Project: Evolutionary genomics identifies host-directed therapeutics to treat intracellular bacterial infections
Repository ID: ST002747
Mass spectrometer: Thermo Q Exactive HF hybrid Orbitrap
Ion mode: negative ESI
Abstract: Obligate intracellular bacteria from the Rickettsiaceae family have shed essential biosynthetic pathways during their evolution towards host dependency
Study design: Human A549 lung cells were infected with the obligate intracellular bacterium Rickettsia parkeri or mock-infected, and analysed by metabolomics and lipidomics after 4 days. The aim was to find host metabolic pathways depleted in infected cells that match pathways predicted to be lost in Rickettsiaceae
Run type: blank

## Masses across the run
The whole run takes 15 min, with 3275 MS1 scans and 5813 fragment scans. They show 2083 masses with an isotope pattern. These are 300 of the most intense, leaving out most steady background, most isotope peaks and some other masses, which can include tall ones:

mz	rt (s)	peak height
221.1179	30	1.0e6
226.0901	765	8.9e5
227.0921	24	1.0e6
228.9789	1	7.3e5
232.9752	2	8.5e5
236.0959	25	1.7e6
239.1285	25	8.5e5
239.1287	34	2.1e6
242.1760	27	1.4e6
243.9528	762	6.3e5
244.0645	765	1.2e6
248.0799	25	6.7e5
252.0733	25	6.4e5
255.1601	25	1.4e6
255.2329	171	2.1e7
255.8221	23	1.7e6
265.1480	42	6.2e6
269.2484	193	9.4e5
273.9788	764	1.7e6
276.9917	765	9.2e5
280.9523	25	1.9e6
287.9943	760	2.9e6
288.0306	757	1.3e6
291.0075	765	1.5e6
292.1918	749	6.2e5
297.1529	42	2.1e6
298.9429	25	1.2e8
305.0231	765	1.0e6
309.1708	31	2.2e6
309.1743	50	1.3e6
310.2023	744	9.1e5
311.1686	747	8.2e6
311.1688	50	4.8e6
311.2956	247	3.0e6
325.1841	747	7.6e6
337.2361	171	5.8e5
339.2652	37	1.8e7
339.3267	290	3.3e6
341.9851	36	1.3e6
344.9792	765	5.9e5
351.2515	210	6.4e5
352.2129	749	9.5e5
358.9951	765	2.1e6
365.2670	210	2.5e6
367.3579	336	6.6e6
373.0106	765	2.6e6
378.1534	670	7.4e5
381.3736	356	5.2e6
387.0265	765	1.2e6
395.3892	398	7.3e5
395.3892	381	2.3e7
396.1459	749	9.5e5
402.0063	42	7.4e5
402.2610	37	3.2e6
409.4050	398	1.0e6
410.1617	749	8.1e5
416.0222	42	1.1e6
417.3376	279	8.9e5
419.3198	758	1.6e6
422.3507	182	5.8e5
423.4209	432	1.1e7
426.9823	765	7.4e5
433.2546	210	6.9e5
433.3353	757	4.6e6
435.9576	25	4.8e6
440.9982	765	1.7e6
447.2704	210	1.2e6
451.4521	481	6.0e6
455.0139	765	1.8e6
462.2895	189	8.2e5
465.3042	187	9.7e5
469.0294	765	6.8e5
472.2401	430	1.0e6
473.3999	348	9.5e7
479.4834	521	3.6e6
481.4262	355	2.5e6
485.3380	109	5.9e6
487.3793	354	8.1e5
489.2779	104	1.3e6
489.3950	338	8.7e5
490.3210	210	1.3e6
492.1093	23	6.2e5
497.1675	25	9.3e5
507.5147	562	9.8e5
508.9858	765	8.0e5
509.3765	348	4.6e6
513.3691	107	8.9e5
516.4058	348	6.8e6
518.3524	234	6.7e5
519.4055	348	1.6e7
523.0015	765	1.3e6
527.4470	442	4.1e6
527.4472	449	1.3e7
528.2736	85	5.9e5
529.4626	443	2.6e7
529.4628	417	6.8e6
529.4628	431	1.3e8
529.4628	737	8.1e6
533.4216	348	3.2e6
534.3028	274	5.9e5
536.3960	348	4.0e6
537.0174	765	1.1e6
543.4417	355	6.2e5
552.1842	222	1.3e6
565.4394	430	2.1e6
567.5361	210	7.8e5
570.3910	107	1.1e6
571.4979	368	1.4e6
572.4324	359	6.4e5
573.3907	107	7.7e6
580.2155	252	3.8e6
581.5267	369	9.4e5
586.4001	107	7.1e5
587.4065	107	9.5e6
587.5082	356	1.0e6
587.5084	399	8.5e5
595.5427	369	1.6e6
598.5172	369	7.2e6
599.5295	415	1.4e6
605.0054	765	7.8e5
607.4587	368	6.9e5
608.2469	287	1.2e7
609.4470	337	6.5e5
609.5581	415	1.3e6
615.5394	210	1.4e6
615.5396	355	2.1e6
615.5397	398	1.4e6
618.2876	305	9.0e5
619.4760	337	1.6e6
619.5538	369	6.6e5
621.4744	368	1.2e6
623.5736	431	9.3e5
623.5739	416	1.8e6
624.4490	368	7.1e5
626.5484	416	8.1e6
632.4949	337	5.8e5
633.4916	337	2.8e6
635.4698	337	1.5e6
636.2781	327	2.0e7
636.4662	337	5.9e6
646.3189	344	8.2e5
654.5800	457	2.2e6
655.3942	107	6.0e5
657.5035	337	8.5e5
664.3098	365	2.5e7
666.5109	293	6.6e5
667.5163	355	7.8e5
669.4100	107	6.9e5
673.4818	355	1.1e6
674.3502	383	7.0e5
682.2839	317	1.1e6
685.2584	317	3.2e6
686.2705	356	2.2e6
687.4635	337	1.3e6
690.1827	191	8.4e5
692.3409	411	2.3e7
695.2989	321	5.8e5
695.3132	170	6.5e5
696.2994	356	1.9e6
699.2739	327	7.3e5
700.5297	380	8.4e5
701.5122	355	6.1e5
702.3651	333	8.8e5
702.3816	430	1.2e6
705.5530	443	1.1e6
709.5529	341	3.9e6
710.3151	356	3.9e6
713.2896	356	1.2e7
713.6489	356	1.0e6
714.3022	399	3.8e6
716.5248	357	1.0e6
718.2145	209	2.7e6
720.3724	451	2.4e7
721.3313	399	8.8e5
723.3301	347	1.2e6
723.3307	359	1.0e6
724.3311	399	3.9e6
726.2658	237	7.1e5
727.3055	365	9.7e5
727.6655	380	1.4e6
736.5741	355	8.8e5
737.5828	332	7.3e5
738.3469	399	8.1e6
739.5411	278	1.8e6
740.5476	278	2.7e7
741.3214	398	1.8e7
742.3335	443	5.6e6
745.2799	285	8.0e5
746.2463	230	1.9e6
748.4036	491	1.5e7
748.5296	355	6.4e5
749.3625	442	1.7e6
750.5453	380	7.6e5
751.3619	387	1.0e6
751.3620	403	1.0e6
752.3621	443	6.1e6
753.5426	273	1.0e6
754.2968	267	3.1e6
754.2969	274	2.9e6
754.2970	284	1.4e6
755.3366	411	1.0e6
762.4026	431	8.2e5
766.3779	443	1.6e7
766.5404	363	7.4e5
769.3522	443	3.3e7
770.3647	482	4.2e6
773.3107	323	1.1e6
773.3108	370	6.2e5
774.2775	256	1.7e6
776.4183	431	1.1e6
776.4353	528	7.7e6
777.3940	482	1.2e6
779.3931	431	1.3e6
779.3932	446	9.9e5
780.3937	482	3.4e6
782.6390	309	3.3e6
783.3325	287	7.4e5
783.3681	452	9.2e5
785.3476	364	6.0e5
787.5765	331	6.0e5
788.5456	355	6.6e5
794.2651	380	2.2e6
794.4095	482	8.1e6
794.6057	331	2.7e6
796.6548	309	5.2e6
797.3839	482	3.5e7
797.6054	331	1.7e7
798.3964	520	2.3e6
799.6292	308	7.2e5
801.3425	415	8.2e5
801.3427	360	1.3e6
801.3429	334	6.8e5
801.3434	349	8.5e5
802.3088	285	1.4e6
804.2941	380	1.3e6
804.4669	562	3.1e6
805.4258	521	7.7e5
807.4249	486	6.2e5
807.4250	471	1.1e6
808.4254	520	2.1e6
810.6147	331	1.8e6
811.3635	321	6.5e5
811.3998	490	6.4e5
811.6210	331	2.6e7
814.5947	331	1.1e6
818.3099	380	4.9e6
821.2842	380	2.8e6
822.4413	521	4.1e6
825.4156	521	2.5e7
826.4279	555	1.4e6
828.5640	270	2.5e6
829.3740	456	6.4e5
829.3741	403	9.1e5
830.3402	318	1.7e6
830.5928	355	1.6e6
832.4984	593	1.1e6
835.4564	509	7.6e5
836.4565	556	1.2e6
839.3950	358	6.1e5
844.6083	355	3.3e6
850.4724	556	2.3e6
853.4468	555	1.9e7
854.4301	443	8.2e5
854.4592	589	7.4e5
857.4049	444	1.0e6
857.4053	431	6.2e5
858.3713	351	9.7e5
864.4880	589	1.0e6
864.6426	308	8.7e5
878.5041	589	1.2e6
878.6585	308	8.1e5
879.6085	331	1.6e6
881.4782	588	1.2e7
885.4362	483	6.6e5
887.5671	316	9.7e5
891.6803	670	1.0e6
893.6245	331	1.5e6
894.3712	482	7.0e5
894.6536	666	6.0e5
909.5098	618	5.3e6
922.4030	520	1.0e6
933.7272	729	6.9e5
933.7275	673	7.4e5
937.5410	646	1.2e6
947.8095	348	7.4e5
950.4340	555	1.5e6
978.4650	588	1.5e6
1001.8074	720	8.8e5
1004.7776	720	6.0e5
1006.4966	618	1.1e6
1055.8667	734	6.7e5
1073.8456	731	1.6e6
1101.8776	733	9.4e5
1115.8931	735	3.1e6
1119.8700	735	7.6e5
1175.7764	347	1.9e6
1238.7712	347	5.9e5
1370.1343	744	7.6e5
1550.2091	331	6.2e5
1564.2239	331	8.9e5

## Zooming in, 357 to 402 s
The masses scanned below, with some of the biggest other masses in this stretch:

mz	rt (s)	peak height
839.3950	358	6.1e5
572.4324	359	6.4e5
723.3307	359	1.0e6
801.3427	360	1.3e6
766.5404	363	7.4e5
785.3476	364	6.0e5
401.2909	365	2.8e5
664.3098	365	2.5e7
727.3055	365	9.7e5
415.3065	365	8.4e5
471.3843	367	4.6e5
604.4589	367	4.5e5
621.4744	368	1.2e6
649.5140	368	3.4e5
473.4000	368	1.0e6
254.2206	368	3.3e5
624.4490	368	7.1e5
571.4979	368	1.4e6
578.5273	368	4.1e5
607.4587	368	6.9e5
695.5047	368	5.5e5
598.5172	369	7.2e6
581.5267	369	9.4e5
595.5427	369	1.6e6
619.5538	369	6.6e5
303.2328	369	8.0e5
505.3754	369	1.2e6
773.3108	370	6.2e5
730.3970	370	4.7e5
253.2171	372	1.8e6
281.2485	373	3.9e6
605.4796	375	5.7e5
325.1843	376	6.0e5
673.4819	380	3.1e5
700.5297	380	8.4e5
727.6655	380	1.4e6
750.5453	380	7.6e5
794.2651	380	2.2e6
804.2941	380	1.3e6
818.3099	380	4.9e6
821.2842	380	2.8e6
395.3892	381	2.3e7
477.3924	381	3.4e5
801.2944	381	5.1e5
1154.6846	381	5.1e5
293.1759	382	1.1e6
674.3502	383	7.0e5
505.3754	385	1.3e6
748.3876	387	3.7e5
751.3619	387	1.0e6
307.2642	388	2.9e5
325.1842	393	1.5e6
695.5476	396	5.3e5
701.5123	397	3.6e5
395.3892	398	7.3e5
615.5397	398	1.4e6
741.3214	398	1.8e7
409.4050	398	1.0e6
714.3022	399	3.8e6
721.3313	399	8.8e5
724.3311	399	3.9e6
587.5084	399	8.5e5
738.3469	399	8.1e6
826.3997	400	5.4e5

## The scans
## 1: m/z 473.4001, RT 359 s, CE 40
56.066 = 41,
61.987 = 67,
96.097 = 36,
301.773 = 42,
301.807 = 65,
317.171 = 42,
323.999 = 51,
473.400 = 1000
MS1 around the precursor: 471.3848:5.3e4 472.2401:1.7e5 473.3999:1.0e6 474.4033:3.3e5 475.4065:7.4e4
Tentative composition C31H53O3-. This scan alone may not settle the call.

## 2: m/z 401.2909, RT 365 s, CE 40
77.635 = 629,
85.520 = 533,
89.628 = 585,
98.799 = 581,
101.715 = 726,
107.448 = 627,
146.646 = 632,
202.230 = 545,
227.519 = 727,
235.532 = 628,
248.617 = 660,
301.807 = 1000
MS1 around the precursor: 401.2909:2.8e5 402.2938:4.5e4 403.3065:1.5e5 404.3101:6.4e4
Tentative composition C22H41O6-. This scan alone may not settle the call. Much of the strong signal is not assigned to this ion.

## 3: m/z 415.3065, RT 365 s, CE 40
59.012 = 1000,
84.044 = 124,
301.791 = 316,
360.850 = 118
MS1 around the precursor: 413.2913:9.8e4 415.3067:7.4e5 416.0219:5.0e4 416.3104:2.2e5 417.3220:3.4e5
Tentative composition C23H43O6-.

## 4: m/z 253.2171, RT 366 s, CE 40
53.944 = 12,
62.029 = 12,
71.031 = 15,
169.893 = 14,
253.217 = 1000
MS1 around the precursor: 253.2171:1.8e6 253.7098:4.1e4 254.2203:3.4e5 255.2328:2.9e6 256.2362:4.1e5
Tentative composition C16H29O2-.

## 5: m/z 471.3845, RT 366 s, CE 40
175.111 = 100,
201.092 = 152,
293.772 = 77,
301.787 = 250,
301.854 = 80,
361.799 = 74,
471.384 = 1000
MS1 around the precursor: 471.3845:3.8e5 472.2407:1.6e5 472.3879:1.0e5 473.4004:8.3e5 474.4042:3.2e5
Tentative composition C31H51O3-.

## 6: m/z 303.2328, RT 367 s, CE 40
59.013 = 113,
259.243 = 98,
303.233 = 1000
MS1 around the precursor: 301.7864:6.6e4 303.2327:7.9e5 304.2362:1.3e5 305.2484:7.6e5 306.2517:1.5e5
Ion formula C20H31O2-; adduct and structure open. This scan alone may not settle the call.

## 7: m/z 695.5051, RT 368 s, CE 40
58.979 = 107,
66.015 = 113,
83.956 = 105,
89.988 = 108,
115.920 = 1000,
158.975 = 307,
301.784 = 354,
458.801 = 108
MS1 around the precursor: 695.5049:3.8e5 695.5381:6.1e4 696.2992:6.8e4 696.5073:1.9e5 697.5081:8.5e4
Likely inorganic or metal-containing ion. Confidence 0.65.

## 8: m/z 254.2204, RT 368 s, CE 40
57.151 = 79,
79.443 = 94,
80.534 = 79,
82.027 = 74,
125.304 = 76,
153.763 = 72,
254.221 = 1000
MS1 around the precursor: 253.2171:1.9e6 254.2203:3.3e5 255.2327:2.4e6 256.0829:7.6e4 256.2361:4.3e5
Tentative composition C16H29O2-. The selected precursor is its M+1 isotope peak.

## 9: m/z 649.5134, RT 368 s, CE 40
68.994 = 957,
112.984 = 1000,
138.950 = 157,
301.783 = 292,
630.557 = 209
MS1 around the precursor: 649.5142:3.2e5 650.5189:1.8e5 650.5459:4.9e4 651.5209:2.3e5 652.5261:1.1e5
Likely inorganic or metal-containing ion. Confidence 0.65.

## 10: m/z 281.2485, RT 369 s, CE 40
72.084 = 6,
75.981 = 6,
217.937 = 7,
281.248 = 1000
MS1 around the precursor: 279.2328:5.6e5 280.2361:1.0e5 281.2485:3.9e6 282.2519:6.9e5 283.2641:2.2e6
Tentative composition C18H33O2-.

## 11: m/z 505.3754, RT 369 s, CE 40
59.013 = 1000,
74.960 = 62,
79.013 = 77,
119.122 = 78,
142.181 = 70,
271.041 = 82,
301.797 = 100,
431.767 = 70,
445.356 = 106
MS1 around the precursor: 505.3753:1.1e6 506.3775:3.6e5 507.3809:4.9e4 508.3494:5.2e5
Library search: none. Formula candidates: C28H49N4O4-, score 0.09.

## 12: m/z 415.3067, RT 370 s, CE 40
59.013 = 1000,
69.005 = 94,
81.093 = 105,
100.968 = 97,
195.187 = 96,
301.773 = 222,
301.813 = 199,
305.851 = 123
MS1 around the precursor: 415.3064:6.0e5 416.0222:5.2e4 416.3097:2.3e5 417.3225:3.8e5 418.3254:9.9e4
Tentative composition C23H43O6-. This scan alone may not settle the call.

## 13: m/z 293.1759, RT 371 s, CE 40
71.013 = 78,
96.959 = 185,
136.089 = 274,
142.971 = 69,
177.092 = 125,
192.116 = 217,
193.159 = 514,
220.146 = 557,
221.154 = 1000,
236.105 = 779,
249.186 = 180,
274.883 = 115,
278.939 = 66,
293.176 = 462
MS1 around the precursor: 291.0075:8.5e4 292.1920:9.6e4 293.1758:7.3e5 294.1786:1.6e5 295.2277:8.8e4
The ion is best explained as C17H25O4-.
Annotated peaks: 293.176: C17H25O4- (precursor); 249.186: C16H25O2- (loss of CO2); 236.105: C13H16O4-•; 221.154: C14H21O2- (loss of C3H4O2); 220.146: C14H20O2-•; 193.159: C13H21O-; 192.116: C12H16O2-•; 177.092: C11H13O2-; 136.089: C9H12O-•; 71.013: C3H3O2-

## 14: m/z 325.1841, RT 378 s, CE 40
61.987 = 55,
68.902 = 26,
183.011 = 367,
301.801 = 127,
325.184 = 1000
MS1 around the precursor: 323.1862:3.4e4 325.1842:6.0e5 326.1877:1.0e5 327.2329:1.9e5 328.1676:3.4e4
Ion formula C18H29O3S-; adduct and structure open. Confidence 0.94.
Annotated peaks: 325.184: C18H29O3S- (precursor); 183.011: C8H7O3S-

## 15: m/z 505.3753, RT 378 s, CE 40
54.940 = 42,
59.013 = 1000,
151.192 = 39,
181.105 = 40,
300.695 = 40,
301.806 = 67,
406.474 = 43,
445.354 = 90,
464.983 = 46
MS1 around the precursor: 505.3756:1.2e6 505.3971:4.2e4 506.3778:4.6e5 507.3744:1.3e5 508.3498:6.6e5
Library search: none. Formula candidates: C28H49N4O4-, score 0.17.

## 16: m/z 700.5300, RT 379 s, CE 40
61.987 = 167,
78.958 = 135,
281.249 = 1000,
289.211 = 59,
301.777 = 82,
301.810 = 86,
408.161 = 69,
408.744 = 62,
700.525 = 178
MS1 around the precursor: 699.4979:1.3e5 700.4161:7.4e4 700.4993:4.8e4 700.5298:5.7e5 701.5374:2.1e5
Ion formula C39H75NO7P-; adduct and structure open. Confidence 0.96. Likely class: Glycerophospholipids. This scan alone may not settle the call.
Annotated peaks: 700.525: C39H75NO7P- (precursor); 281.249: C18H33O2-

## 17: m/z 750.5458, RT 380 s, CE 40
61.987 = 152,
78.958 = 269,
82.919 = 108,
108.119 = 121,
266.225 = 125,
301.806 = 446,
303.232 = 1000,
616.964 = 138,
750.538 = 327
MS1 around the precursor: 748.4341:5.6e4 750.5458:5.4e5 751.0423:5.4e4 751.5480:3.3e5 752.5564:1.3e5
Ion formula C43H77NO7P-; adduct and structure open. Confidence 0.98. Likely class: Glycerophospholipids. This scan alone may not settle the call.
Annotated peaks: 750.538: C43H77NO7P- (precursor); 303.232: C20H31O2-; 78.958: O3P-

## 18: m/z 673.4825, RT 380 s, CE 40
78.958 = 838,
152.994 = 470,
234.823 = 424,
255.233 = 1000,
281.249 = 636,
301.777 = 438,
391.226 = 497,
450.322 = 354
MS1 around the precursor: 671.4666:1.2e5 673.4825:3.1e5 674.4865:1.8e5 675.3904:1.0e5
Lipid: PA 16:0_18:1 (C37H71O8P, [M-H]-). Double-bond positions are not determined.
Annotated peaks: 391.226: C19H36O6P-; 281.249: C18H33O2-; 255.233: C16H31O2-; 78.958: O3P-

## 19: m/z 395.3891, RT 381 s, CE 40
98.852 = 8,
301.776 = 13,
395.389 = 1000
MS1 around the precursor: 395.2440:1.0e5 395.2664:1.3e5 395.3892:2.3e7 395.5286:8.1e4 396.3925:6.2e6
Tentative composition C26H51O2-. Possibly formed in the source.

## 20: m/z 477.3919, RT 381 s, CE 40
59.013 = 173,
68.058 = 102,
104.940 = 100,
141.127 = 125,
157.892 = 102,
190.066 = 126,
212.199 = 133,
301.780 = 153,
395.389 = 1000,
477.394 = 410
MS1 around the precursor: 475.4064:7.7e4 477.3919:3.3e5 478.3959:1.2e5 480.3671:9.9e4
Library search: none. No confident formula.

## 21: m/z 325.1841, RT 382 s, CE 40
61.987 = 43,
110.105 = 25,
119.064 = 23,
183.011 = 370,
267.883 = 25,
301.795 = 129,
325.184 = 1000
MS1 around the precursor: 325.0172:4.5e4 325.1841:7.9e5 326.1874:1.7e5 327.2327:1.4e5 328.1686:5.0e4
Ion formula C18H29O3S-; adduct and structure open. Confidence 0.94. Likely class: Benzene and substituted derivatives.
Annotated peaks: 325.184: C18H29O3S- (precursor); 183.011: C8H7O3S-

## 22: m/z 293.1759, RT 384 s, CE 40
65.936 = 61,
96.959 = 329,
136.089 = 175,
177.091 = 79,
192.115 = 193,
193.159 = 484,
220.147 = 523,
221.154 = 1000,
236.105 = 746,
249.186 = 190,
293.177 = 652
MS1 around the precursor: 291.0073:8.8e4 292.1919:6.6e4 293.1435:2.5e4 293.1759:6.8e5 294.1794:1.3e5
Level 4: C15H22O2 | [M+CH3COO]-.
Annotated peaks: 293.177: C17H25O4- (precursor); 249.186: C16H25O2- (loss of CO2); 236.105: C13H16O4-•; 221.154: C14H21O2- (loss of C3H4O2); 220.147: C14H20O2-•; 193.159: C13H21O-; 192.115: C12H16O2-•; 177.091: C11H13O2-; 136.089: C9H12O-•

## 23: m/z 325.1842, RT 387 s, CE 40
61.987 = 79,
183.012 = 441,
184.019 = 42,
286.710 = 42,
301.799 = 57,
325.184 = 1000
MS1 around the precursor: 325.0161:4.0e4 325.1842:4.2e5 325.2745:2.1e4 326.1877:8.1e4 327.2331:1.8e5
Ion formula C18H29O3S-; adduct and structure open. Confidence 0.94. Likely class: Benzene and substituted derivatives.
Annotated peaks: 325.184: C18H29O3S- (precursor); 183.012: C8H7O3S-

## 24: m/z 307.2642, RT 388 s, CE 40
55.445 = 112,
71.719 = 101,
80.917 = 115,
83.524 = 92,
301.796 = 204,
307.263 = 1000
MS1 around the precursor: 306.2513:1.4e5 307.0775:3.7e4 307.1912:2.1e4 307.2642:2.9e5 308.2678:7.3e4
Ion formula C20H35O2-; adduct and structure open. Possibly formed in the source.

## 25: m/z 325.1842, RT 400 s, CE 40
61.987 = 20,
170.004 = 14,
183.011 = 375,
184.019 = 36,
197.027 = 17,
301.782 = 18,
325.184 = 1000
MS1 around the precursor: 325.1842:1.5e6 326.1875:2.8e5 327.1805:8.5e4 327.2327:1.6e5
Ion C18H29O3S-, likely [M-H]- of C18H30O3S; structure open. Confidence 0.99. Likely class: Benzene and substituted derivatives.
Annotated peaks: 325.184: C18H29O3S- (precursor); 197.027: C9H9O3S-; 183.011: C8H7O3S-
Chance of each structure for C18H30O3S [M-H]-: 4-dodecan-3-ylbenzenesulfonic acid, CCCCCCCCCC(CC)c1ccc(S(=O)(=O)O)cc1: 0.17; 4-dodecan-6-ylbenzenesulfonic acid, CCCCCCC(CCCCC)c1ccc(S(=O)(=O)O)cc1: 0.12; 4-dodecan-2-ylbenzenesulfonic acid, CCCCCCCCCCC(C)c1ccc(S(=O)(=O)O)cc1: 0.06; Dodecylbenzenesulfonic acid, CCCCCCCCCCCCc1ccc(S(=O)(=O)O)cc1: 0.05; something else: 0.60

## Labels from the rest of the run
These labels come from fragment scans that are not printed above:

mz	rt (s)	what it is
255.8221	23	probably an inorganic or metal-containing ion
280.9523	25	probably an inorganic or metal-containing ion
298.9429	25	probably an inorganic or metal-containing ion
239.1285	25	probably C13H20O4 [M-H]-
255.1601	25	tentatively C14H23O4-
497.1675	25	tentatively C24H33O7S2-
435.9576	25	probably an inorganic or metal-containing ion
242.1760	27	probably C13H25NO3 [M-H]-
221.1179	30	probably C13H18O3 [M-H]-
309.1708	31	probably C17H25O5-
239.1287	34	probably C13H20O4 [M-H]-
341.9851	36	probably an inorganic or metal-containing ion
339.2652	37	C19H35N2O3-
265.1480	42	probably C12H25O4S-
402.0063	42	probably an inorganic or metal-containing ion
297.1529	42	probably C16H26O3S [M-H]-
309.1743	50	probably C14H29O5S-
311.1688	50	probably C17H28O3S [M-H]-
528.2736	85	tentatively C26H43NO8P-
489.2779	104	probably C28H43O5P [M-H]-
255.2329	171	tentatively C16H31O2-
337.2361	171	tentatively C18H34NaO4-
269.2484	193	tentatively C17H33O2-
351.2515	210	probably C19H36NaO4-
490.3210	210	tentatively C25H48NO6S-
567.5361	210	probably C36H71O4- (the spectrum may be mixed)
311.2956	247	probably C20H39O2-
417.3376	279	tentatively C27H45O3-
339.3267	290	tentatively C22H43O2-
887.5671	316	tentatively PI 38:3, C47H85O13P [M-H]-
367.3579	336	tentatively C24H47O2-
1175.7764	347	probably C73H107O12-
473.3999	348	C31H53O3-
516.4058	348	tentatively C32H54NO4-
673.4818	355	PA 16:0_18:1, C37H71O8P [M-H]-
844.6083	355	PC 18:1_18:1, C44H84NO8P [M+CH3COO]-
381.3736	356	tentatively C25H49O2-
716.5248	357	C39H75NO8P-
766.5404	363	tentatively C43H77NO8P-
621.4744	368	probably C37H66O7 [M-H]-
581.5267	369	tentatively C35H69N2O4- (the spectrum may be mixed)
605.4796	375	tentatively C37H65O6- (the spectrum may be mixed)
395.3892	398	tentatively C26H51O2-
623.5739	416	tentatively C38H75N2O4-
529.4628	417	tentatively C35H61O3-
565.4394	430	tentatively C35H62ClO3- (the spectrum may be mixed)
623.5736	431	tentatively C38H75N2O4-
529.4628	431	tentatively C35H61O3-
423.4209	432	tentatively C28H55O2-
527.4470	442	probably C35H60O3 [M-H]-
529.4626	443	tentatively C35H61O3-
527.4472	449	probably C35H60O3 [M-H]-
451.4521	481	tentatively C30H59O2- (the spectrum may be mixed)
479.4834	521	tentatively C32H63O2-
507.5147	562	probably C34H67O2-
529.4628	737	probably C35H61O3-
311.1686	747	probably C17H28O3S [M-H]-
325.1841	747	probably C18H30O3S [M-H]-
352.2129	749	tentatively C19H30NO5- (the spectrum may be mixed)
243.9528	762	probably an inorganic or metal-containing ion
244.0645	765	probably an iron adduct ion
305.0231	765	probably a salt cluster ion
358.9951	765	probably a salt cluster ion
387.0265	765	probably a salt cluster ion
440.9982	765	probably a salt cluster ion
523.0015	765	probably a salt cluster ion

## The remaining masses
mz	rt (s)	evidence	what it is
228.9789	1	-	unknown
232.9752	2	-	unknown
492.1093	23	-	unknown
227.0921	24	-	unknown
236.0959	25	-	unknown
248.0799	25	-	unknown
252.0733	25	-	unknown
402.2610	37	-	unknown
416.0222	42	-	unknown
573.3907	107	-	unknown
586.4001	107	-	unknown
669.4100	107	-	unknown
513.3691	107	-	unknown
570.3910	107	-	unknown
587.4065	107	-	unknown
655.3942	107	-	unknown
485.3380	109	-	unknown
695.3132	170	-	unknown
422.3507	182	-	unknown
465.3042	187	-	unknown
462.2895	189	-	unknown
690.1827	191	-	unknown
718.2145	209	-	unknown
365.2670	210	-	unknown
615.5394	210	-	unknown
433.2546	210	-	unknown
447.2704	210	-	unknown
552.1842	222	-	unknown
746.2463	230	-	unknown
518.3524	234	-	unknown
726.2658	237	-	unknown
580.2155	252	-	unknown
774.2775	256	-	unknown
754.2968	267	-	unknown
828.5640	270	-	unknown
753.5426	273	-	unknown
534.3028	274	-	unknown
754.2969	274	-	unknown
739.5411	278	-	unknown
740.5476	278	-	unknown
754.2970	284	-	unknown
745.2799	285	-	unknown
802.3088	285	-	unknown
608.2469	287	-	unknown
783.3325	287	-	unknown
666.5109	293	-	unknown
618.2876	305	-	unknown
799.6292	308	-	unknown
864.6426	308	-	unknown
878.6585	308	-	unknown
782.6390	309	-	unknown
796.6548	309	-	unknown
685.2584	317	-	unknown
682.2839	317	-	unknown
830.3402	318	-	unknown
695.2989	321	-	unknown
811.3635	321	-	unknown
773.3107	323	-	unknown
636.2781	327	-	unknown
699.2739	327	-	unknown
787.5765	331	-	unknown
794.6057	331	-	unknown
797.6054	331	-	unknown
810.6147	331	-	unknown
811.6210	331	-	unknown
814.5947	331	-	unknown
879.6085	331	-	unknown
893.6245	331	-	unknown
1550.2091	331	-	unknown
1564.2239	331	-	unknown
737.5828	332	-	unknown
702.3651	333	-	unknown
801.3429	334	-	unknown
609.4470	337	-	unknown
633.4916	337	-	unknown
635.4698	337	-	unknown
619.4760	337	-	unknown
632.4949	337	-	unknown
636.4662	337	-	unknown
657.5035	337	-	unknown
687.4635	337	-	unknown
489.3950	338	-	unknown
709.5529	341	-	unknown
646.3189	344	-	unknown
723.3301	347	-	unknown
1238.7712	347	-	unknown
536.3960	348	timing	probably [M+NO3]- of the molecule that gives 473.3999 (C31H54O3)
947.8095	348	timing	probably [2M-H]- of the molecule that gives 473.3999 (C31H54O3)
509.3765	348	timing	probably [M+Cl]- of the molecule that gives 473.3999 (C31H54O3)
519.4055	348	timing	probably [M+HCOO]- of the molecule that gives 473.3999 (C31H54O3)
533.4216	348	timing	probably [M+CH3COO]- of the molecule that gives 473.3999 (C31H54O3)
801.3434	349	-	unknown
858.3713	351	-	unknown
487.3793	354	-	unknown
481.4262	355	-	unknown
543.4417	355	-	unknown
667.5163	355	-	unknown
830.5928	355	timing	probably [M+HCOO]- of the molecule that gives 844.6083 (PC 18:1_18:1)
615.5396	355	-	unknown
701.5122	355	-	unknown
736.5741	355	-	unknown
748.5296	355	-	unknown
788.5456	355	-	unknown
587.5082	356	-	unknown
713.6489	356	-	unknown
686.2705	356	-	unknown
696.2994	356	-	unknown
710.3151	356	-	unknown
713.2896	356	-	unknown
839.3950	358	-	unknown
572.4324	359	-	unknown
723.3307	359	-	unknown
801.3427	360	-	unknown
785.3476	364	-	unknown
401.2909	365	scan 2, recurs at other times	tentatively C22H41O6- (the spectrum may be mixed) (perhaps background, or a peak's tail)
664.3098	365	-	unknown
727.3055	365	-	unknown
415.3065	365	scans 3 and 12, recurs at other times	tentatively C23H43O6- (perhaps background, or a peak's tail)
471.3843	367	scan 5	tentatively C31H51O3-
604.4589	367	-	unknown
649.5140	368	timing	probably [M+HCOO+HCOONa]- of the molecule that gives 581.5267 (tentatively C34H68N2O2)
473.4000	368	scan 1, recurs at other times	tentatively C31H53O3- (perhaps background, or a peak's tail)
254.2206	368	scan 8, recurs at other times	perhaps an isotope peak of C16H29O2- (perhaps background, or a peak's tail)
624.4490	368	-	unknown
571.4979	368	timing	probably [M+Cl]- of the molecule that gives 581.5267 (tentatively C34H68N2O2)
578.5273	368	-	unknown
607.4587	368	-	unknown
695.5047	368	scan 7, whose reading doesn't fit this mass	unknown
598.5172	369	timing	probably [M+NO3]- of the molecule that gives 581.5267 (tentatively C34H68N2O2)
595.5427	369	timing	probably [M+CH3COO]- of the molecule that gives 581.5267 (tentatively C34H68N2O2)
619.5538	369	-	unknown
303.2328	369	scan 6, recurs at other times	probably C20H31O2- (perhaps background, or a peak's tail)
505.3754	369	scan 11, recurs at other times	unknown (perhaps background, or a peak's tail)
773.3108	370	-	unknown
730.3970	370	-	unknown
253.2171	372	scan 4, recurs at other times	tentatively C16H29O2- (perhaps background, or a peak's tail)
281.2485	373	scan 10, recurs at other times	tentatively C18H33O2- (perhaps background, or a peak's tail)
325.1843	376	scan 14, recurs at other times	C18H29O3S- (perhaps background, or a peak's tail)
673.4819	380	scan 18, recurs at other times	PA 16:0_18:1, C37H71O8P [M-H]- (perhaps background, or a peak's tail)
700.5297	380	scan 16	probably C39H75NO7P-
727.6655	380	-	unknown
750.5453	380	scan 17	probably C43H77NO7P-
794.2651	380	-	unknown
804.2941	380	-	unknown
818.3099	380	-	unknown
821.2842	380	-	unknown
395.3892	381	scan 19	tentatively C26H51O2-
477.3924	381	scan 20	unknown
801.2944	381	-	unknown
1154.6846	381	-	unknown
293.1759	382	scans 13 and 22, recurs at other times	probably C15H22O2 [M+CH3COO]- (perhaps background, or a peak's tail)
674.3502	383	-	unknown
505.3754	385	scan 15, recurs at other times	unknown (perhaps background, or a peak's tail)
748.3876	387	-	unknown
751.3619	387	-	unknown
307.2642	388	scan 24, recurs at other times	probably C20H35O2- (perhaps background, or a peak's tail)
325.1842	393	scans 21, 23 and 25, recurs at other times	probably C18H30O3S [M-H]- (perhaps background, or a peak's tail)
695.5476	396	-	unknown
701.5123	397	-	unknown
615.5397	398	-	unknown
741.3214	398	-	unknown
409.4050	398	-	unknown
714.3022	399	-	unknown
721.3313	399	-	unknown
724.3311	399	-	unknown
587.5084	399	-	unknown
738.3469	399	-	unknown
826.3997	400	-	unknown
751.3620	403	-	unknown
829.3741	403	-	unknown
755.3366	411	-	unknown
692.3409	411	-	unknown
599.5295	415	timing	probably [M+Cl]- of the molecule that gives 623.5739 (tentatively C36H72N2O2)
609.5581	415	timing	probably [M+HCOO]- of the molecule that gives 623.5739 (tentatively C36H72N2O2)
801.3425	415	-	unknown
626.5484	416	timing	probably [M+NO3]- of the molecule that gives 623.5739 (tentatively C36H72N2O2)
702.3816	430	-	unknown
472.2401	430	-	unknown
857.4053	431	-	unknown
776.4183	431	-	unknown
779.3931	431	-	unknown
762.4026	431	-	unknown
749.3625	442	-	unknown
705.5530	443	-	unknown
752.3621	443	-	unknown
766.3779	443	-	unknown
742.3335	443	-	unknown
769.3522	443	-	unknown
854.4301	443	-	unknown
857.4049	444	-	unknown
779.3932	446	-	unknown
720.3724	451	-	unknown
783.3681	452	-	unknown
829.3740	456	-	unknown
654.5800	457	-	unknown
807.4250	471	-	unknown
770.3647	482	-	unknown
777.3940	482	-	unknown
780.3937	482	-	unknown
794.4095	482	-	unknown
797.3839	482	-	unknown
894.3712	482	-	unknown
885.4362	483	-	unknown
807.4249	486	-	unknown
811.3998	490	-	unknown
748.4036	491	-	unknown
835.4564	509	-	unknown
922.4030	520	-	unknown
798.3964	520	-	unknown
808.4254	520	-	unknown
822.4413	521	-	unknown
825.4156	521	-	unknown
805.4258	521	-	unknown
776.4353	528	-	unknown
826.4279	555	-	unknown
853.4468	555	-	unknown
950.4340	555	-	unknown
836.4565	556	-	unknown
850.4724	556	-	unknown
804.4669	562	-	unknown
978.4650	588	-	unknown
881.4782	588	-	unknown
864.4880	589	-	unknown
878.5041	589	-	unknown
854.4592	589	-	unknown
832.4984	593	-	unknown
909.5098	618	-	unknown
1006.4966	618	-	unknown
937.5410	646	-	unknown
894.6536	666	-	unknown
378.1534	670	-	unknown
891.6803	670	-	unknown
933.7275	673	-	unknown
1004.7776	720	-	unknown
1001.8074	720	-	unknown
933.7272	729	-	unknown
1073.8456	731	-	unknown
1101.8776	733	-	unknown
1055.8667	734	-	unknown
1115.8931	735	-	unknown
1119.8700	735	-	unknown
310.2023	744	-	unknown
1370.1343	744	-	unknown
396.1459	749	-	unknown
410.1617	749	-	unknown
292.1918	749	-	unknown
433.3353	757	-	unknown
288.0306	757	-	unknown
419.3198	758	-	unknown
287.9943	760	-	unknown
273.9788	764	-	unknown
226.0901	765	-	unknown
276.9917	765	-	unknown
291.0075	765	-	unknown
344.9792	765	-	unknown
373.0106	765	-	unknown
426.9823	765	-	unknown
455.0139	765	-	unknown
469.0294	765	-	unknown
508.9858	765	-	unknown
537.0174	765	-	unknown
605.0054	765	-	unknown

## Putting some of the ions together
- At 348 s, 6 masses probably come from one molecule, C31H54O3: 473.3999 [M-H]-, 519.4055 [M+HCOO]-, 533.4216 [M+CH3COO]-, 509.3765 [M+Cl]-, 536.3960 [M+NO3]- and 947.8095 [2M-H]-.
- At 355 s, 2 masses probably come from one molecule, PC 18:1_18:1 (C44H84NO8P): 844.6083 [M+CH3COO]- and 830.5928 [M+HCOO]-.
- At 369 s, 5 masses probably come from one molecule, C34H68N2O2: 581.5267 [M+HCOO]-, 595.5427 [M+CH3COO]-, 571.4979 [M+Cl]-, 598.5172 [M+NO3]- and 649.5140 [M+HCOO+HCOONa]-.
- At 416 s, 4 masses probably come from one molecule, C36H72N2O2: 623.5739 [M+CH3COO]-, 609.5581 [M+HCOO]-, 599.5295 [M+Cl]- and 626.5484 [M+NO3]-.